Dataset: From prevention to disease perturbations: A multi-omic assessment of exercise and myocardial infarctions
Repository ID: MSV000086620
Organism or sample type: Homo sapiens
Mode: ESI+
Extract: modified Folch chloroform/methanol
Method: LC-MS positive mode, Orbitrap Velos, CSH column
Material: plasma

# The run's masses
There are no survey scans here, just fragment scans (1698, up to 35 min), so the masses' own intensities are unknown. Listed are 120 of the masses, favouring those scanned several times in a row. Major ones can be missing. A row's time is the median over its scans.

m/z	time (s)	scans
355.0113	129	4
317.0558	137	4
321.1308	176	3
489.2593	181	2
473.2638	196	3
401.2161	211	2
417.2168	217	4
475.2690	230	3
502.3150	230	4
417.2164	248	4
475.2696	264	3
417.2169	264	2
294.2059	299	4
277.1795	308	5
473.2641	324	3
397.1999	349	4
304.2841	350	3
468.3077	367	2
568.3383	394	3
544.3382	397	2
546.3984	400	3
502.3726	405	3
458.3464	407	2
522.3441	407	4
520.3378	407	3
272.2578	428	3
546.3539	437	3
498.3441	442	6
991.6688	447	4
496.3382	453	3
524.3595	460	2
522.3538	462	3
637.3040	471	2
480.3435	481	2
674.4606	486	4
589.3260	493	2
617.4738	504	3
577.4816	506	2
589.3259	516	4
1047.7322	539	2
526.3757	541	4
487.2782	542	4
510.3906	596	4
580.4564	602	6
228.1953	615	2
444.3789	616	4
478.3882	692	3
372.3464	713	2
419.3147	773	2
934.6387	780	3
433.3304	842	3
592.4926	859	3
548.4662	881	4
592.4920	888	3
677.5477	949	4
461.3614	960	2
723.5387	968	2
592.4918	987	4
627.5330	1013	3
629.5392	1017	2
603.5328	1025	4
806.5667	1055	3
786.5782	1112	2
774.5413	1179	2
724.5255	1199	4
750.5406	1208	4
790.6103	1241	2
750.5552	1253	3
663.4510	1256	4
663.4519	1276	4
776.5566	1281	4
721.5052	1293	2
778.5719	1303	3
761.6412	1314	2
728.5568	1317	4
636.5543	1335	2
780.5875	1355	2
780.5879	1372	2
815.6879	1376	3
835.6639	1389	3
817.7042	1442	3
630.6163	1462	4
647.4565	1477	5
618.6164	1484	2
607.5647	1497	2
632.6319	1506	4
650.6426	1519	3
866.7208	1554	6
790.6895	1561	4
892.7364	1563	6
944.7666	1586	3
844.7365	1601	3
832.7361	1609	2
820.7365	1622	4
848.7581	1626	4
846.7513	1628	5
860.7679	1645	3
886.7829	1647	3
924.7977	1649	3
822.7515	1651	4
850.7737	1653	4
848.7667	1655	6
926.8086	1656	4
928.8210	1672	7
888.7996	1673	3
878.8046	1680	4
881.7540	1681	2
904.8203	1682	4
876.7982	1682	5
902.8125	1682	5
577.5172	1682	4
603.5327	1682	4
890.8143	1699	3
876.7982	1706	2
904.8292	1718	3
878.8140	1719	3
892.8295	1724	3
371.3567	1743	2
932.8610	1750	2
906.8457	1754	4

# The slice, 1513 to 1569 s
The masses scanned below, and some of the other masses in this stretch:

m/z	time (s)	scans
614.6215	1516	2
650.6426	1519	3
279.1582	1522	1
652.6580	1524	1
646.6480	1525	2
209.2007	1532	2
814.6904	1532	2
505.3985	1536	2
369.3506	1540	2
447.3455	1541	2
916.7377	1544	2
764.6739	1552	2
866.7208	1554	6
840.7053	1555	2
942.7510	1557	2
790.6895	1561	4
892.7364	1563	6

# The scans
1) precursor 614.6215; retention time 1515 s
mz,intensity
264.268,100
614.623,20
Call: A weak lead: Cer 42:1;O2, C42H83NO3, [M+H-2H2O]+. (p = 0.59).
Peak formulas, by exact mass: 614.623 = C42H80NO+ (precursor) | 264.268 = C18H34N+

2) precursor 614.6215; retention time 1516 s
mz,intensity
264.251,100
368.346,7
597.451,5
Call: The ion is C42H80NO+. A better scan would help confirm this.

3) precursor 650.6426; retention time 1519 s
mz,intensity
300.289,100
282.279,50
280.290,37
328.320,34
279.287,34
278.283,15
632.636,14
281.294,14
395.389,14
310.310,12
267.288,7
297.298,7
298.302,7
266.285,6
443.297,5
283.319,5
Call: Ion C42H84NO3+, likely [M+H-H2O]+ of C42H85NO4; structure open. (p = 0.72). Class: Sphingolipids.
Peak formulas, by exact mass: 395.389 = C26H51O2+ | 328.320 = C20H42NO2+ | 310.310 = C20H40NO+ | 300.289 = C18H38NO2+ | 282.279 = C18H36NO+ | 278.283 = C19H36N+ | 266.285 = C18H36N+

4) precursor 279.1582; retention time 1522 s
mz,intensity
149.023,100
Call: Ion C16H23O4+, likely [M+H]+ of C16H22O4; structure open. A better scan would help confirm this. (p = 0.81).
Peak formulas, by exact mass: 149.023 = C8H5O3+ (loss of C8H18O)
Chance of each structure for C16H22O4 [M+H]+: 0.25 Dibutyl phthalate, CCCCOC(=O)c1ccccc1C(=O)OCCCC | 0.07 Diisobutyl phthalate, CC(C)COC(=O)c1ccccc1C(=O)OCC(C)C | 0.05 Octyl hydrogen phthalate, CCCCCCCCOC(=O)c1ccccc1C(=O)O | 0.63 none of these

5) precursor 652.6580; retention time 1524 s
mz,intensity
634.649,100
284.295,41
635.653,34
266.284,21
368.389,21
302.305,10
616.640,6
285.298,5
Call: Cer 42:0;O2, C42H85NO3, [M+H]+ (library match). Only the total of carbons and double bonds is known.
Peak formulas, by exact mass: 634.649 = C42H84NO2+ (loss of H2O) | 616.640 = C42H82NO+ (loss of 2 H2O) | 368.389 = C24H50NO+ | 302.305 = C18H40NO2+ | 284.295 = C18H38NO+ | 266.284 = C18H36N+

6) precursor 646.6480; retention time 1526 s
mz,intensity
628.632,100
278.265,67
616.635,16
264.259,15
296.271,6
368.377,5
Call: Tentative composition C43H84NO2+. A better scan would help confirm this.

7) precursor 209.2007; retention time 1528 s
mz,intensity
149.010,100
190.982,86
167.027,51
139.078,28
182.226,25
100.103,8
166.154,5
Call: The ion is C13H25N2+. A better scan would help confirm this. Much of the strong signal is not assigned to this ion.

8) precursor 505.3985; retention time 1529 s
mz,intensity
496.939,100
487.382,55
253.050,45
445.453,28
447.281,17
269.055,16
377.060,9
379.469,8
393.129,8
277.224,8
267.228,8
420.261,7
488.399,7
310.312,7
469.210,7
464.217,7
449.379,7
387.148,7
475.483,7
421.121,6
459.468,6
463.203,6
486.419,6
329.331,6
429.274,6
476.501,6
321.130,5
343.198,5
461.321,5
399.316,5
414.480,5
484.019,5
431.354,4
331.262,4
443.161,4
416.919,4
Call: Tentative composition C30H53N2O4+.

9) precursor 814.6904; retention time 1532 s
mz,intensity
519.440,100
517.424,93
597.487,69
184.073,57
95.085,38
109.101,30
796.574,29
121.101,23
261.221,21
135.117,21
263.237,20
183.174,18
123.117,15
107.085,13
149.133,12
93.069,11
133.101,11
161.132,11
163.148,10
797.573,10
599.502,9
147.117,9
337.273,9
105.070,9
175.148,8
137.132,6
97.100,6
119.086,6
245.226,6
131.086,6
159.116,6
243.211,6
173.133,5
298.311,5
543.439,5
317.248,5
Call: triacylglycerol; TG 48:5; C51H88O6; [M+NH4]+. Only the total of carbons and double bonds is known.
Peak formulas, by exact mass: 599.502 = C39H67O4+ | 597.487 = C39H65O4+ | 543.439 = C35H59O4+ | 519.440 = C33H59O4+ | 517.424 = C33H57O4+ | 337.273 = C21H37O3+ | 317.248 = C21H33O2+ | 298.311 = C19H40NO+ | 263.237 = C18H31O+ | 261.221 = C18H29O+ | 245.226 = C18H29+ | 243.211 = C18H27+ | 183.174 = C12H23O+ | 175.148 = C13H19+ | 173.133 = C13H17+ | 163.148 = C12H19+ | 161.132 = C12H17+ | 159.116 = C12H15+ | 149.133 = C11H17+ | 147.117 = C11H15+ | 137.132 = C10H17+ | 135.117 = C10H15+ | 133.101 = C10H13+ | 131.086 = C10H11+ | 123.117 = C9H15+ | 121.101 = C9H13+ | 119.086 = C9H11+ | 109.101 = C8H13+ | 107.085 = C8H11+ | 105.070 = C8H9+ | 97.100 = C7H13+ | 95.085 = C7H11+ | 93.069 = C7H9+

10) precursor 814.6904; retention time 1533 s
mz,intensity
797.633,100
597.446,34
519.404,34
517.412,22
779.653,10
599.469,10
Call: The ion is C51H92NO6+. A better scan would help confirm this. Much of the strong signal is not assigned to this ion.

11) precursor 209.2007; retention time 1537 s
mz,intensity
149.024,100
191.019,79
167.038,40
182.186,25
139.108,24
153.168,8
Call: The ion is C13H25N2+. A better scan would help confirm this. Much of the strong signal is not assigned to this ion.

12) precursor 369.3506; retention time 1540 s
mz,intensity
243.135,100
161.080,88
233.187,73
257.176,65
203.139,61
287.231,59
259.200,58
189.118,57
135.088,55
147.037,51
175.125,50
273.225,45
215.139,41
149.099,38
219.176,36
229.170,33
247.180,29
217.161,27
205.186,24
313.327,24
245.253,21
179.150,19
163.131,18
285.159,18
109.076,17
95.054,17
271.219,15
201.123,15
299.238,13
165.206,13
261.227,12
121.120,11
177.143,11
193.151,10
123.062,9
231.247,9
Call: The ion is C27H45+. A better scan would help confirm this. Much of the strong signal is not assigned to this ion.

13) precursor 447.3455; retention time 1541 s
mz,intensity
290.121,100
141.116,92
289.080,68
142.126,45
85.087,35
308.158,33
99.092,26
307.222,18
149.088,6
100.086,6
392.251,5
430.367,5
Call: Tentative composition C28H47O4+. A better scan would help confirm this. Much of the strong signal is not assigned to this ion.

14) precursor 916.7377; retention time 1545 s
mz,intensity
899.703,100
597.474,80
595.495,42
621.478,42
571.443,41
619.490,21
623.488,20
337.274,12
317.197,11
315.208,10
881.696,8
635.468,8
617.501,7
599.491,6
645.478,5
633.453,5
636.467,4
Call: Tentative composition C59H98NO6+.

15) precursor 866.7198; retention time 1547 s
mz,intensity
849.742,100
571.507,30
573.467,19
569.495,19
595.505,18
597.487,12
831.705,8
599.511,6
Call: Tentative composition C55H96NO6+. Much of the strong signal is not assigned to this ion.

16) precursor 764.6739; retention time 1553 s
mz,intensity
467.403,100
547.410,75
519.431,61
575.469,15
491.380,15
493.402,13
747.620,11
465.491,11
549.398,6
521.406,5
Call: The ion is C47H90NO6+. Much of the strong signal is not assigned to this ion.

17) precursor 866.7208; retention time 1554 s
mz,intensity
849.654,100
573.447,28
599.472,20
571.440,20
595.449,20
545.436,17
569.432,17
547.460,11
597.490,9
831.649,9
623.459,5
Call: Tentative composition C55H96NO6+. Much of the strong signal is not assigned to this ion.

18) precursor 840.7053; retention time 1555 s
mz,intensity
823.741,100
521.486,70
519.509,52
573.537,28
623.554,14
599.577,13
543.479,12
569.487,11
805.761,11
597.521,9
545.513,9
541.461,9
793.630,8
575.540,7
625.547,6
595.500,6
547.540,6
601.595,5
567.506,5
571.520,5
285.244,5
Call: Tentative composition C53H94NO6+. Much of the strong signal is not assigned to this ion.

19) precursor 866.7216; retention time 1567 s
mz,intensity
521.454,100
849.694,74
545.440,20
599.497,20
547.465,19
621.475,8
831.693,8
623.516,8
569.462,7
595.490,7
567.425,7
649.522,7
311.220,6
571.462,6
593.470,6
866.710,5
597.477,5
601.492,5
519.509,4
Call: Ion C55H96NO6+, likely [M+NH4]+ of C55H92O6; structure open. (p = 0.98).
Peak formulas, by exact mass: 849.694 = C55H93O6+ (loss of NH3) | 595.490 = C36H67O6+ | 521.454 = C33H61O4+

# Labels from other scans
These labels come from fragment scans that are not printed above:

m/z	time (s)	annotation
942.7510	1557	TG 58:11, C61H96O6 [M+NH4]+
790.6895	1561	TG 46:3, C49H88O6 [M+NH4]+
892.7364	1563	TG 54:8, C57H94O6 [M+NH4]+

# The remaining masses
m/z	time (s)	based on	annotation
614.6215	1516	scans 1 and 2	tentatively Cer 42:1;O2, C42H83NO3 [M+H-2H2O]+
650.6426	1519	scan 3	probably C42H85NO4 [M+H-H2O]+
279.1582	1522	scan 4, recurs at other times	probably C16H22O4 [M+H]+ (perhaps background, or a peak's tail)
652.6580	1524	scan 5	putatively Cer 42:0;O2, C42H85NO3 [M+H]+
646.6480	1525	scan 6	tentatively C43H84NO2+
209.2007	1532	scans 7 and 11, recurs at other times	probably C13H25N2+ (the spectrum may be mixed) (perhaps background, or a peak's tail)
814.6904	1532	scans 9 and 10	TG 48:5, C51H88O6 [M+NH4]+
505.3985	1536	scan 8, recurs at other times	tentatively C30H53N2O4+ (perhaps background, or a peak's tail)
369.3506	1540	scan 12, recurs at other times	probably C27H45+ (the spectrum may be mixed) (perhaps background, or a peak's tail)
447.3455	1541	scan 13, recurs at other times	tentatively C28H47O4+ (the spectrum may be mixed) (perhaps background, or a peak's tail)
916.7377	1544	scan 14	tentatively C59H98NO6+
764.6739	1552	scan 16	probably C47H90NO6+ (the spectrum may be mixed)
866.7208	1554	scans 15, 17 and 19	probably C55H92O6 [M+NH4]+
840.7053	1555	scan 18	tentatively C53H94NO6+ (the spectrum may be mixed)